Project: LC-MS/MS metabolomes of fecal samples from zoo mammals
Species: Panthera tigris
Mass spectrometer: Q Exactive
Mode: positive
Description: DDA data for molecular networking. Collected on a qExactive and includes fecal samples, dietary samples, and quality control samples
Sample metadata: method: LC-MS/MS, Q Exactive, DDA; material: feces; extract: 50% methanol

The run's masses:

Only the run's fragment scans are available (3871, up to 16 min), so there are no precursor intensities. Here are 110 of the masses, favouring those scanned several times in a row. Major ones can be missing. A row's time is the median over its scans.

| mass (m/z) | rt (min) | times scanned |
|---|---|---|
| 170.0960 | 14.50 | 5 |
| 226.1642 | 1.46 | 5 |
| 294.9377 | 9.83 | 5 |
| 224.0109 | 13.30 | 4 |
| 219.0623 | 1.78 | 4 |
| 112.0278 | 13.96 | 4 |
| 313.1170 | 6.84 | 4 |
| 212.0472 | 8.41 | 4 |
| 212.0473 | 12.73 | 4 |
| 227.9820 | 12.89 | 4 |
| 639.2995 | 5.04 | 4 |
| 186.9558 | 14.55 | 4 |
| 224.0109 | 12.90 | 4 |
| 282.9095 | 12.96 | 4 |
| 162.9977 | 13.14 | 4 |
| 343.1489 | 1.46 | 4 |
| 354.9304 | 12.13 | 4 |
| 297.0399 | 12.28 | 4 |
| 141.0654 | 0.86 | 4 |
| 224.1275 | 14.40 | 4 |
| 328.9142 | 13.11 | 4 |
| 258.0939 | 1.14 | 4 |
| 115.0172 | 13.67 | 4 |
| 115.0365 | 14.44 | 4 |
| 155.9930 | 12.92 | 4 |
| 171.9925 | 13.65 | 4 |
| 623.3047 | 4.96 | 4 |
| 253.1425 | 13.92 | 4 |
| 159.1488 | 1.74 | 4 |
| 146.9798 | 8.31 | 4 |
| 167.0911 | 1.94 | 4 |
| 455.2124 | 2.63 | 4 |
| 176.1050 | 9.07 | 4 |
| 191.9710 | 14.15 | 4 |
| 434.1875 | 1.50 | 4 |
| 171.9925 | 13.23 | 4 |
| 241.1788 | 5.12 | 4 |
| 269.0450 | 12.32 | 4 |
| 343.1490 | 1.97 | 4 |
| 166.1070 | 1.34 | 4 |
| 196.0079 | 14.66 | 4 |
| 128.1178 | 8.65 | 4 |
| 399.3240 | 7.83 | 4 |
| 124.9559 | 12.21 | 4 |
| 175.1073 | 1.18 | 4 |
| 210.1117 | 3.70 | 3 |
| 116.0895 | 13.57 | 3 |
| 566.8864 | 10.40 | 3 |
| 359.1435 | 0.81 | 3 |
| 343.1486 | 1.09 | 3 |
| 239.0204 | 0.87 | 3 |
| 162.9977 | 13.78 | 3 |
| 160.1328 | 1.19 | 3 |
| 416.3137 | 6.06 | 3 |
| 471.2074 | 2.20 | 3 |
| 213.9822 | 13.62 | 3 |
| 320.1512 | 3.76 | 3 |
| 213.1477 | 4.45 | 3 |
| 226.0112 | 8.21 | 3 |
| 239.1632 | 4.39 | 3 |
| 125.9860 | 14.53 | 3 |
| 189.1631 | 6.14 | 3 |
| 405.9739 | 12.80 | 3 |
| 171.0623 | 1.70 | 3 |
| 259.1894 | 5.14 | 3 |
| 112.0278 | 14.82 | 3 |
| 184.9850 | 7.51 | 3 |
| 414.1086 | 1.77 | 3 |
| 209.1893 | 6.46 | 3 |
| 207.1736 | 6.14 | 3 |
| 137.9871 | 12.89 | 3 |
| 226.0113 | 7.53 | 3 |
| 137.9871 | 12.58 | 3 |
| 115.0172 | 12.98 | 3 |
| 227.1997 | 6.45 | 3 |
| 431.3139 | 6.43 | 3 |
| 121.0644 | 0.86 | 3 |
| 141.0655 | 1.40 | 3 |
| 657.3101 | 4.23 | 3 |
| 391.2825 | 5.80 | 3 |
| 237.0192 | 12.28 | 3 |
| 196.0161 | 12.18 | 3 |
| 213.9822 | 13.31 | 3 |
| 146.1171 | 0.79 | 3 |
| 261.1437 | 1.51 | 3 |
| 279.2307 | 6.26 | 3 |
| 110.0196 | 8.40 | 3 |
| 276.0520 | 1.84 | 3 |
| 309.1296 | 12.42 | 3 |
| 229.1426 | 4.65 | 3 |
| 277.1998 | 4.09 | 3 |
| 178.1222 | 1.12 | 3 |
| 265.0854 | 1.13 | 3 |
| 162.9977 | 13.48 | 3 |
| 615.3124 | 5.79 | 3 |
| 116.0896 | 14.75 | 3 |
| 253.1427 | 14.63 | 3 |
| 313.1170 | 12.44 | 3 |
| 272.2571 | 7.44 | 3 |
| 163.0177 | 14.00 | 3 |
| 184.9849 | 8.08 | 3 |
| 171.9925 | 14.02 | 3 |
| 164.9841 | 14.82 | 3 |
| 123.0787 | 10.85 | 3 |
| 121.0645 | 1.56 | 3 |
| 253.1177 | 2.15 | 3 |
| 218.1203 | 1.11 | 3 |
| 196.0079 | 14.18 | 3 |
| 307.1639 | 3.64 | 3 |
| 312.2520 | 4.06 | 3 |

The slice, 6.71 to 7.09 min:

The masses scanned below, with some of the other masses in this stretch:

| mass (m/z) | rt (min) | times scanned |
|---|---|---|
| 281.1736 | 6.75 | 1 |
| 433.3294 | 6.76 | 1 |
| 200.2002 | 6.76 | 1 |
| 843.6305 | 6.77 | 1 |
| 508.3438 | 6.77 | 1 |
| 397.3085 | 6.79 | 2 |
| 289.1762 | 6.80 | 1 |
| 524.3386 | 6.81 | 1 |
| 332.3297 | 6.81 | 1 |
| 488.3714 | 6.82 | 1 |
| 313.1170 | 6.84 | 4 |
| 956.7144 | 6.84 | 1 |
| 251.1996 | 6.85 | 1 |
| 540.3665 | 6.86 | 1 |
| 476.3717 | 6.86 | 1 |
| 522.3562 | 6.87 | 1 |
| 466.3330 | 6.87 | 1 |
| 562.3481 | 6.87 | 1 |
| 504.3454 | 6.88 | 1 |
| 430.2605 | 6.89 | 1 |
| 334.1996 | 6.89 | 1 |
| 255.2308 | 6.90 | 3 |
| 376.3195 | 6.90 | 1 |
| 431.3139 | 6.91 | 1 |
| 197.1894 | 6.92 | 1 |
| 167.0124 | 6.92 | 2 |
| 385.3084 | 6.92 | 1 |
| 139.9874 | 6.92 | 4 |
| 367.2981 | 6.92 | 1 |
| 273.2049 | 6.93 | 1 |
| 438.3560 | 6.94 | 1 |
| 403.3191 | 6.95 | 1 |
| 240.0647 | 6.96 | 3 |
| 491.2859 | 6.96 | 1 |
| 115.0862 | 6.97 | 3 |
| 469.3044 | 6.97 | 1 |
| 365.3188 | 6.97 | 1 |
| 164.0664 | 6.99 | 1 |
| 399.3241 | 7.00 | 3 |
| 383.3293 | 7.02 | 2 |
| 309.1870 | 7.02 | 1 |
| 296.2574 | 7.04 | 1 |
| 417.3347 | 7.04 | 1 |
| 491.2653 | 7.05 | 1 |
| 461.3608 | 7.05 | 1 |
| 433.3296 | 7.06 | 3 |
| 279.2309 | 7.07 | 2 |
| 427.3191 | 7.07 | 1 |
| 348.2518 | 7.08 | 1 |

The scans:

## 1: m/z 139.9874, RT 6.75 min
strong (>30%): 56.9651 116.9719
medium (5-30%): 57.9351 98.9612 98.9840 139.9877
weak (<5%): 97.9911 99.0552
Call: Likely inorganic or metal-containing ion.

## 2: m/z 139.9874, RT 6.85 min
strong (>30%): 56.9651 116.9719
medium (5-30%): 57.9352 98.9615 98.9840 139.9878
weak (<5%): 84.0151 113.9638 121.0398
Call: Likely inorganic or metal-containing ion.

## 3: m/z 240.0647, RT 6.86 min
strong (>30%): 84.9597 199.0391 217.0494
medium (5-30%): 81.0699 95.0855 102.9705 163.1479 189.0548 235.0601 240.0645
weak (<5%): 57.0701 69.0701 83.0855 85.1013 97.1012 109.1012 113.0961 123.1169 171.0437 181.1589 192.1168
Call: Probably not a sample metabolite as such: calcium adduct ion, CaC8H14N3O3+.

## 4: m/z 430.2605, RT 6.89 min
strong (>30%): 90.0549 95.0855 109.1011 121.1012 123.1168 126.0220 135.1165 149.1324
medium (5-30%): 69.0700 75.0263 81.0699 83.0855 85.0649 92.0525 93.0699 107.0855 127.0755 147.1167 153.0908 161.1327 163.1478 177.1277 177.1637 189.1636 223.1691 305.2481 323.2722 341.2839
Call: Ion formula probably C22H40NO5S+.
Assigned peaks: 69.0700: C5H9+; 75.0263: C3H7S+; 81.0699: C6H9+; 83.0855: C6H11+; 85.0649: C5H9O+; 90.0549: C3H8NO2+; 92.0525: C3H10NS+; 93.0699: C7H9+; 95.0855: C7H11+; 107.0855: C8H11+; 109.1011: C8H13+; 121.1012: C9H13+; 123.1168: C9H15+; 126.0220: C2H8NO3S+; 127.0755: C7H11O2+; 135.1165: C10H15+; 147.1167: C11H15+; 149.1324: C11H17+; 153.0908: C9H13O2+; 161.1327: C12H17+; 163.1478: C12H19+; 177.1277: C12H17O+; 177.1637: C13H21+; 189.1636: C14H21+; 223.1691: C14H23O2+; 305.2481: C20H33O2+

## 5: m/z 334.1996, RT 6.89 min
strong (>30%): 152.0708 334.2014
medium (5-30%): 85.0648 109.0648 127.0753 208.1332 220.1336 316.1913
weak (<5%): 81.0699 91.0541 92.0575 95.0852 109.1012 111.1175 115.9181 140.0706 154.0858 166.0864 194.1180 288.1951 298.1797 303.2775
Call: Ion C19H28NO4+, likely [M+H]+ of C19H27NO4; structure open.
Assigned peaks: 81.0699: C6H9+; 85.0648: C5H9O+; 109.0648: C7H9O+; 109.1012: C8H13+; 127.0753: C7H11O2+; 140.0706: C7H10NO2+; 152.0708: C8H10NO2+; 154.0858: C8H12NO2+; 166.0864: C9H12NO2+; 194.1180: C11H16NO2+; 208.1332: C12H18NO2+; 220.1336: C13H18NO2+; 288.1951: C18H26NO2+ loss of CH2O2; 298.1797: C19H24NO2+ loss of 2 H2O; 316.1913: C19H26NO3+ loss of H2O; 334.2014: C19H28NO4+ (precursor)

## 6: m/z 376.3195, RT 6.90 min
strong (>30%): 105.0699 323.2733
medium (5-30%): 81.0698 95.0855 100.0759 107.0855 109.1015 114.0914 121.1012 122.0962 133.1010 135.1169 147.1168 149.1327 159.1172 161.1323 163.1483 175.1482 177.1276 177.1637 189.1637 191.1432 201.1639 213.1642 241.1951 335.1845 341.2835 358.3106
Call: Composition C24H42NO2+; not identified further.
Assigned peaks: 81.0698: C6H9+; 95.0855: C7H11+; 100.0759: C5H10NO+; 105.0699: C8H9+; 107.0855: C8H11+; 109.1015: C8H13+; 114.0914: C6H12NO+; 121.1012: C9H13+; 122.0962: C8H12N+; 133.1010: C10H13+; 135.1169: C10H15+; 147.1168: C11H15+; 149.1327: C11H17+; 159.1172: C12H15+; 161.1323: C12H17+; 163.1483: C12H19+; 175.1482: C13H19+; 177.1276: C12H17O+; 177.1637: C13H21+; 189.1637: C14H21+; 191.1432: C13H19O+; 201.1639: C15H21+; 323.2733: C24H35+ loss of 2 H2O + NH3; 341.2835: C24H37O+ loss of H2O + NH3; 358.3106: C24H40NO+ loss of H2O

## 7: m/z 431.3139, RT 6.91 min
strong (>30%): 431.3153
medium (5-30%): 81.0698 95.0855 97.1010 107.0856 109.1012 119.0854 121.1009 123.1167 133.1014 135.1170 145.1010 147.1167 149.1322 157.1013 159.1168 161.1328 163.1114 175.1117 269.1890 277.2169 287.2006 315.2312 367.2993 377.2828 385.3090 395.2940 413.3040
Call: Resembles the [M+H-H2O]+ spectrum of Deoxycholic acid (CC(CCC(=O)O)C1CCC2C3CCC4CC(O)CCC4(C)C3CC(O)C12C, m/z 375.2894); the precursor differs by +C3H4O. Ion formula C27H43O4+. The formula is firmer than the structure.
Assigned peaks: 81.0698: C6H9+; 95.0855: C7H11+; 107.0856: C8H11+; 109.1012: C8H13+; 119.0854: C9H11+; 121.1009: C9H13+; 123.1167: C9H15+; 133.1014: C10H13+; 135.1170: C10H15+; 145.1010: C11H13+; 147.1167: C11H15+; 149.1322: C11H17+; 157.1013: C12H13+; 159.1168: C12H15+; 161.1328: C12H17+; 163.1114: C11H15O+; 175.1117: C12H15O+; 367.2993: C26H39O+ loss of CH2O2 + H2O; 377.2828: C27H37O+ loss of 3 H2O; 395.2940: C27H39O2+ loss of 2 H2O; 413.3040: C27H41O3+ loss of H2O; 431.3153: C27H43O4+ (precursor)

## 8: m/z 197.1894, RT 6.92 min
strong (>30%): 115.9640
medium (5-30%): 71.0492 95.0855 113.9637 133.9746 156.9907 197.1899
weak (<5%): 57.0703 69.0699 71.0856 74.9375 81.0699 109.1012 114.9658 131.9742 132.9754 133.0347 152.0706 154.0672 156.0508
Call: Ion C13H25O+, likely [M+H]+ of C13H24O; structure open. Much of the strong signal is not assigned to this ion.

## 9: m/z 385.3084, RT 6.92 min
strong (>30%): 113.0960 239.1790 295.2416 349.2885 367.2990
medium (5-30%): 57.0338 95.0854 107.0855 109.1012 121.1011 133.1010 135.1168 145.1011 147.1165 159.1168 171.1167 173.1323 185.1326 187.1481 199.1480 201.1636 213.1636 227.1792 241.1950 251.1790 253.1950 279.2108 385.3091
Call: Composition C26H41O2+; not identified further. Class: Steroids and steroid derivatives.
Assigned peaks: 57.0338: C3H5O+; 95.0854: C7H11+; 107.0855: C8H11+; 109.1012: C8H13+; 113.0960: C7H13O+; 121.1011: C9H13+; 133.1010: C10H13+; 135.1168: C10H15+; 145.1011: C11H13+; 147.1165: C11H15+; 159.1168: C12H15+; 171.1167: C13H15+; 173.1323: C13H17+; 185.1326: C14H17+; 187.1481: C14H19+; 199.1480: C15H19+; 201.1636: C15H21+; 213.1636: C16H21+; 227.1792: C17H23+; 239.1790: C18H23+; 241.1950: C18H25+; 253.1950: C19H25+; 295.2416: C22H31+ loss of C4H10O2; 349.2885: C26H37+ loss of 2 H2O; 367.2990: C26H39O+ loss of H2O; 385.3091: C26H41O2+ (precursor)

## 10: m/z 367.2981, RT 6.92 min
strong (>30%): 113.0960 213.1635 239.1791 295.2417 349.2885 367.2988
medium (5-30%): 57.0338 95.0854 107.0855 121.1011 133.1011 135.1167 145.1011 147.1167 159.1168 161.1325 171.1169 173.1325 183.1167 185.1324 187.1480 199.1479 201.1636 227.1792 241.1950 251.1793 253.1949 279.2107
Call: Composition C26H39O+; not identified further. Class: Steroids and steroid derivatives.
Assigned peaks: 57.0338: C3H5O+; 95.0854: C7H11+; 107.0855: C8H11+; 113.0960: C7H13O+; 121.1011: C9H13+; 133.1011: C10H13+; 135.1167: C10H15+; 145.1011: C11H13+; 147.1167: C11H15+; 159.1168: C12H15+; 161.1325: C12H17+; 171.1169: C13H15+; 173.1325: C13H17+; 183.1167: C14H15+; 185.1324: C14H17+; 187.1480: C14H19+; 199.1479: C15H19+; 201.1636: C15H21+; 213.1635: C16H21+; 227.1792: C17H23+; 239.1791: C18H23+; 241.1950: C18H25+; 251.1793: C19H23+; 253.1949: C19H25+; 279.2107: C21H27+ loss of C5H12O; 295.2417: C22H31+ loss of C4H8O; 349.2885: C26H37+ loss of H2O; 367.2988: C26H39O+ (precursor)

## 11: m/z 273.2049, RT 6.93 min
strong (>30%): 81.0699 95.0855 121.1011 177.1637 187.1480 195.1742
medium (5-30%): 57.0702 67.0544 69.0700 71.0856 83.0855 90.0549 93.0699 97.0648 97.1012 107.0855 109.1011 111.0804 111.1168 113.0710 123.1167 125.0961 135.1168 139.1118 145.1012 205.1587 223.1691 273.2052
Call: Ion C15H29O4+, likely [M+H]+ of C15H28O4; structure open. Class: Fatty Acyls.
Assigned peaks: 57.0702: C4H9+; 67.0544: C5H7+; 69.0700: C5H9+; 71.0856: C5H11+; 81.0699: C6H9+; 83.0855: C6H11+; 93.0699: C7H9+; 95.0855: C7H11+; 97.0648: C6H9O+; 97.1012: C7H13+; 107.0855: C8H11+; 109.1011: C8H13+; 111.0804: C7H11O+; 111.1168: C8H15+; 121.1011: C9H13+; 123.1167: C9H15+; 125.0961: C8H13O+; 135.1168: C10H15+; 139.1118: C9H15O+; 145.1012: C11H13+; 177.1637: C13H21+; 187.1480: C14H19+; 195.1742: C13H23O+ loss of C2H6O3; 205.1587: C14H21O+; 223.1691: C14H23O2+; 273.2052: C15H29O4+ (precursor)
Structure candidates for C15H28O4 [M+H]+, most likely first: 14-methoxy-14-oxotetradecanoic acid, COC(=O)CCCCCCCCCCCCC(=O)O: 43%; Pentadecanedioic acid, O=C(O)CCCCCCCCCCCCCC(=O)O: 6%; none of these: 51%

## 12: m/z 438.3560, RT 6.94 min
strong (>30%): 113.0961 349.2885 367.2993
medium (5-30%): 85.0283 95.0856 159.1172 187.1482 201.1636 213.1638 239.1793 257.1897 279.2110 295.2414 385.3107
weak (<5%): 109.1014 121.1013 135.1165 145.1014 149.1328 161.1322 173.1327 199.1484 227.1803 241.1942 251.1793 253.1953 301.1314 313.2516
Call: [M+NH4]+ of C26H44O4; a weak lead is CCC(=O)CCC(C)C1CCC2C3C(O)CC4CC(O)CCC4(C)C3CC(O)C12C or something close to it. Class: Steroids and steroid derivatives.
Assigned peaks: 85.0283: C4H5O2+; 95.0856: C7H11+; 109.1014: C8H13+; 113.0961: C7H13O+; 135.1165: C10H15+; 159.1172: C12H15+; 161.1322: C12H17+; 173.1327: C13H17+; 187.1482: C14H19+; 199.1484: C15H19+; 201.1636: C15H21+; 213.1638: C16H21+; 227.1803: C17H23+; 239.1793: C18H23+; 349.2885: C26H37+; 367.2993: C26H39O+; 385.3107: C26H41O2+ loss of 2 H2O + NH3
Structure candidates for C26H44O4 [M+NH4]+, most likely first: CCC(=O)CCC(C)C1CCC2C3C(O)CC4CC(O)CCC4(C)C3CC(O)C12C: 40%; CC(C=O)CC(C)C1CCC2C3C(O)C(C)C4CC(O)CCC4(C)C3CC(O)C12C: 7%; CC(=O)CCC(C)C1CCC2C3C(O)CC4(C)CC(O)CCC4(C)C3CC(O)C12C: 4%; CCC(=O)CCC(C)C1CCC2C3CC(O)C4CC(O)CCC4(C)C3CC(O)C12C: 4%; none of these: 45%

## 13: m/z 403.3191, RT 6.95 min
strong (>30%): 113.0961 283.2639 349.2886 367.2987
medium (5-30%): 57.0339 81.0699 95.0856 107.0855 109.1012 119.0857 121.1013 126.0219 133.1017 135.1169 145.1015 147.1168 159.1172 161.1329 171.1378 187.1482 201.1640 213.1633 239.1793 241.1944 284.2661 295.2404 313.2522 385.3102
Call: Appears at about the same time as scan 12, and the two masses fit one molecule, C26H44O4, as [M+NH4]+ there and [M+H-H2O]+ here. So this ion is probably C26H43O3+.
Assigned peaks: 57.0339: C3H5O+; 81.0699: C6H9+; 95.0856: C7H11+; 107.0855: C8H11+; 109.1012: C8H13+; 113.0961: C7H13O+; 119.0857: C9H11+; 121.1013: C9H13+; 133.1017: C10H13+; 135.1169: C10H15+; 145.1015: C11H13+; 147.1168: C11H15+; 159.1172: C12H15+; 161.1329: C12H17+; 171.1378: C10H19O2+; 187.1482: C14H19+; 201.1640: C15H21+; 213.1633: C16H21+; 241.1944: C18H25+; 283.2639: C18H35O2+; 313.2522: C22H33O+ loss of C4H10O2; 349.2886: C26H37+ loss of 3 H2O; 367.2987: C26H39O+ loss of 2 H2O; 385.3102: C26H41O2+ loss of H2O

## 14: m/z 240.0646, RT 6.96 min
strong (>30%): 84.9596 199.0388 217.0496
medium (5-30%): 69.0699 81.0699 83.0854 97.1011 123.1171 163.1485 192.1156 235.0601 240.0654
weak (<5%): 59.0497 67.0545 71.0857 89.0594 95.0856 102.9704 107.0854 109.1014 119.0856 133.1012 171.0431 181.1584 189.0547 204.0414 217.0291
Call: Probably not a sample metabolite as such: calcium adduct ion, CaC8H14N3O3+.

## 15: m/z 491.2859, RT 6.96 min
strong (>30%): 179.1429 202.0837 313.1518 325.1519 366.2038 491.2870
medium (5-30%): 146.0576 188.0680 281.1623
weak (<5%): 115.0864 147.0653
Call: Ion formula probably C28H40N2NaO4+. Another ion of the same compound would help confirm this.
Assigned peaks: 146.0576: C7H9NNaO+; 179.1429: C12H19O+; 188.0680: C9H11NNaO2+; 202.0837: C10H13NNaO2+; 281.1623: C16H22N2NaO+; 313.1518: C16H22N2NaO3+; 325.1519: C17H22N2NaO3+; 366.2038: C21H29NNaO3+; 491.2870: C28H40N2NaO4+ (precursor)

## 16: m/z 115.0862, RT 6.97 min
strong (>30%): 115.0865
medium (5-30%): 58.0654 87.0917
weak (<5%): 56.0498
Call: Ion C5H11N2O+, likely [M+H]+ of C5H10N2O; structure open.
Assigned peaks: 56.0498: C3H6N+ loss of C2H5NO; 58.0654: C3H8N+ loss of C2H3NO; 87.0917: C4H11N2+ loss of CO; 115.0865: C5H11N2O+ (precursor)
Structure candidates for C5H10N2O [M+H]+, most likely first: 1,3-Dimethyl-2-imidazolidinone, CN1CCN(C)C1=O: 34%; 1-methylpiperazin-2-one, CN1CCNCC1=O: 7%; none of these: 59%

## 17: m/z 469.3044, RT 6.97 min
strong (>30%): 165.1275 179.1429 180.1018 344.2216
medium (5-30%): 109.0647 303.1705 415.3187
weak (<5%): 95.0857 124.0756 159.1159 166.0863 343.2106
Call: Ion formula probably C28H41N2O4+.
Assigned peaks: 109.0647: C7H9O+; 165.1275: C11H17O+; 179.1429: C12H19O+; 180.1018: C10H14NO2+; 303.1705: C17H23N2O3+; 344.2216: C21H30NO3+

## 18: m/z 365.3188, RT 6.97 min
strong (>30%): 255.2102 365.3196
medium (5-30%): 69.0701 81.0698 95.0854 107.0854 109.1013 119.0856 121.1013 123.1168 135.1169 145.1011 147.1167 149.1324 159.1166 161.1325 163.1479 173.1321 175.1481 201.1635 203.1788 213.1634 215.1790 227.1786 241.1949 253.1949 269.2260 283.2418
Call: Composition C27H41+; not identified further. Class: Steroids and steroid derivatives.
Assigned peaks: 69.0701: C5H9+; 81.0698: C6H9+; 95.0854: C7H11+; 107.0854: C8H11+; 109.1013: C8H13+; 119.0856: C9H11+; 121.1013: C9H13+; 123.1168: C9H15+; 135.1169: C10H15+; 145.1011: C11H13+; 147.1167: C11H15+; 149.1324: C11H17+; 159.1166: C12H15+; 161.1325: C12H17+; 163.1479: C12H19+; 173.1321: C13H17+; 175.1481: C13H19+; 201.1635: C15H21+; 203.1788: C15H23+; 213.1634: C16H21+; 215.1790: C16H23+; 227.1786: C17H23+; 241.1949: C18H25+; 253.1949: C19H25+; 255.2102: C19H27+; 269.2260: C20H29+ loss of C7H12; 283.2418: C21H31+ loss of C6H10; 365.3196: C27H41+ (precursor)

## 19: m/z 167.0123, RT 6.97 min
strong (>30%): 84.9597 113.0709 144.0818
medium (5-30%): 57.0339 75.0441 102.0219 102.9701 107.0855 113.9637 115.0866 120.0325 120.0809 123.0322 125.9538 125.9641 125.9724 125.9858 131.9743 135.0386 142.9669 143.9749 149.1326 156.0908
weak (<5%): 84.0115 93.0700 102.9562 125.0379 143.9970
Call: Likely inorganic or metal-containing ion. A better scan would help confirm this.

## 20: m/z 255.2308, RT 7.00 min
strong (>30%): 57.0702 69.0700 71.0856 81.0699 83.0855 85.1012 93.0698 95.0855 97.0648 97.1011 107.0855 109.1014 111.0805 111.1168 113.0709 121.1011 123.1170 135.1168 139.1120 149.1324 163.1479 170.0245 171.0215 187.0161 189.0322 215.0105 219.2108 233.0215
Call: Composition C16H31O2+; not identified further. Class: Fatty Acyls.
Assigned peaks: 57.0702: C4H9+; 69.0700: C5H9+; 71.0856: C5H11+; 81.0699: C6H9+; 83.0855: C6H11+; 85.1012: C6H13+; 93.0698: C7H9+; 95.0855: C7H11+; 97.0648: C6H9O+; 97.1011: C7H13+; 107.0855: C8H11+; 109.1014: C8H13+; 111.0805: C7H11O+; 111.1168: C8H15+; 121.1011: C9H13+; 123.1170: C9H15+; 135.1168: C10H15+; 139.1120: C9H15O+; 219.2108: C16H27+ loss of 2 H2O

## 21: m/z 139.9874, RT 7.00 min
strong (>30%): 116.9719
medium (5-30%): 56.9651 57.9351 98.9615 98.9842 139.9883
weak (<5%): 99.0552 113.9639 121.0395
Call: Likely inorganic or metal-containing ion.

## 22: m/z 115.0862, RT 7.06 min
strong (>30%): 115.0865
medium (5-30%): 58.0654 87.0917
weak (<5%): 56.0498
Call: Ion C5H11N2O+, likely [M+H]+ of C5H10N2O; structure open.
Assigned peaks: 56.0498: C3H6N+ loss of C2H5NO; 58.0654: C3H8N+ loss of C2H3NO; 87.0917: C4H11N2+ loss of CO; 115.0865: C5H11N2O+ (precursor)
Structure candidates for C5H10N2O [M+H]+, most likely first: 1,3-Dimethyl-2-imidazolidinone, CN1CCN(C)C1=O: 34%; 1-methylpiperazin-2-one, CN1CCNCC1=O: 7%; none of these: 59%

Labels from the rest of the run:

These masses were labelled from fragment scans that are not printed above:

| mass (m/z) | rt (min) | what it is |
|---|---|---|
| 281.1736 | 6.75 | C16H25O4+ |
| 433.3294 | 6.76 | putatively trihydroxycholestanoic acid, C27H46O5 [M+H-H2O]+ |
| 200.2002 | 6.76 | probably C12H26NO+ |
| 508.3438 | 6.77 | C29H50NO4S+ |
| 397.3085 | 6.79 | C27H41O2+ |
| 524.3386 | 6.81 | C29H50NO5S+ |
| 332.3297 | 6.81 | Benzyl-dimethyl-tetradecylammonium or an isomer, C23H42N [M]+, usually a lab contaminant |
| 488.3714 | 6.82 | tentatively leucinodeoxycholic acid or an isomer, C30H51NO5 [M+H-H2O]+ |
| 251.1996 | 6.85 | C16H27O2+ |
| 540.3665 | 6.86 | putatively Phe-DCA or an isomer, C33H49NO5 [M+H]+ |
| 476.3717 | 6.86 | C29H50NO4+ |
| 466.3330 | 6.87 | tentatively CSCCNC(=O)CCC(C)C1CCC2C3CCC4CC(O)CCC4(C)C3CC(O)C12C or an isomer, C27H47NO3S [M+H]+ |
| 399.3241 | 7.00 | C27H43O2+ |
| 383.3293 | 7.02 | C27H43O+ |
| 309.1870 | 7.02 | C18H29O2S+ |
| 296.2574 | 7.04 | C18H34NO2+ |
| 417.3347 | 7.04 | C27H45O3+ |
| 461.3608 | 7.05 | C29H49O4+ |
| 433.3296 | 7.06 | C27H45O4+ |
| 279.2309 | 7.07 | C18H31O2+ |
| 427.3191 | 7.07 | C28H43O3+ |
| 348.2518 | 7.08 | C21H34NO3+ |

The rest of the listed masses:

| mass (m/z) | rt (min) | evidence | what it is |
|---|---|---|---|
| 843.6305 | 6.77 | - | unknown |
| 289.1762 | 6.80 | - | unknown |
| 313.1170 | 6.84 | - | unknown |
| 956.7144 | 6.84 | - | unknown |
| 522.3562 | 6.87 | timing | probably [M+H-H2O]+ of the molecule that gives 540.3665 (putatively Phe-DCA or an isomer) |
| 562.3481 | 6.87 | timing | probably [M+Na]+ of the molecule that gives 540.3665 (putatively Phe-DCA or an isomer) |
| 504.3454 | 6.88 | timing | probably [M+H-2H2O]+ of the molecule that gives 540.3665 (putatively Phe-DCA or an isomer) |
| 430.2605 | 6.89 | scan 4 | tentatively C22H40NO5S+ |
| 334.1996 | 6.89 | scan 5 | probably C19H27NO4 [M+H]+ |
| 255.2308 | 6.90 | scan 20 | C16H31O2+ |
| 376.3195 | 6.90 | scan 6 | C24H42NO2+ |
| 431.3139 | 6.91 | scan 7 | C27H43O4+ |
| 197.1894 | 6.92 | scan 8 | probably C13H24O [M+H]+ (the spectrum may be mixed) |
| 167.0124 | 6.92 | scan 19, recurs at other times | probably an inorganic or metal-containing ion (perhaps background, or a peak's tail) |
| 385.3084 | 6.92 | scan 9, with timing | probably [M+H-2H2O]+ of the molecule that gives 438.3560 (C26H44O4) |
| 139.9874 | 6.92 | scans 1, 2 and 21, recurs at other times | probably an inorganic or metal-containing ion (perhaps background, or a peak's tail) |
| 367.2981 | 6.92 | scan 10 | C26H39O+ |
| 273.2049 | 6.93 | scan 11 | probably C15H28O4 [M+H]+ |
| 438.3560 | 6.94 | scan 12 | tentatively CCC(=O)CCC(C)C1CCC2C3C(O)CC4CC(O)CCC4(C)C3CC(O)C12C or an isomer, C26H44O4 [M+NH4]+ |
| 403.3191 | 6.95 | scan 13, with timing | probably [M+H-H2O]+ of the molecule that gives 438.3560 (C26H44O4) |
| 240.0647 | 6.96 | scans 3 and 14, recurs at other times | probably a calcium adduct ion (perhaps background, or a peak's tail) |
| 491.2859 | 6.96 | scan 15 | tentatively C28H40N2NaO4+ |
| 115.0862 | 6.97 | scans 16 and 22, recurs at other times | probably C5H10N2O [M+H]+ (perhaps background, or a peak's tail) |
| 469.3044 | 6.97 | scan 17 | tentatively C28H41N2O4+ |
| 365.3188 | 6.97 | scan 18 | C27H41+ |
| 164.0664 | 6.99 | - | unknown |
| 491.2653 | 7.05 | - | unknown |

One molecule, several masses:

- At 6.86 min, 4 masses probably come from one molecule, putatively Phe-DCA or an isomer (C33H49NO5): 540.3665 [M+H]+, 562.3481 [M+Na]+, 522.3562 [M+H-H2O]+ and 504.3454 [M+H-2H2O]+.
- At 6.94 min, 3 masses probably come from one molecule, tentatively CCC(=O)CCC(C)C1CCC2C3C(O)CC4CC(O)CCC4(C)C3CC(O)C12C or an isomer (C26H44O4): 438.3560 [M+NH4]+, 403.3191 [M+H-H2O]+ and 385.3084 [M+H-2H2O]+.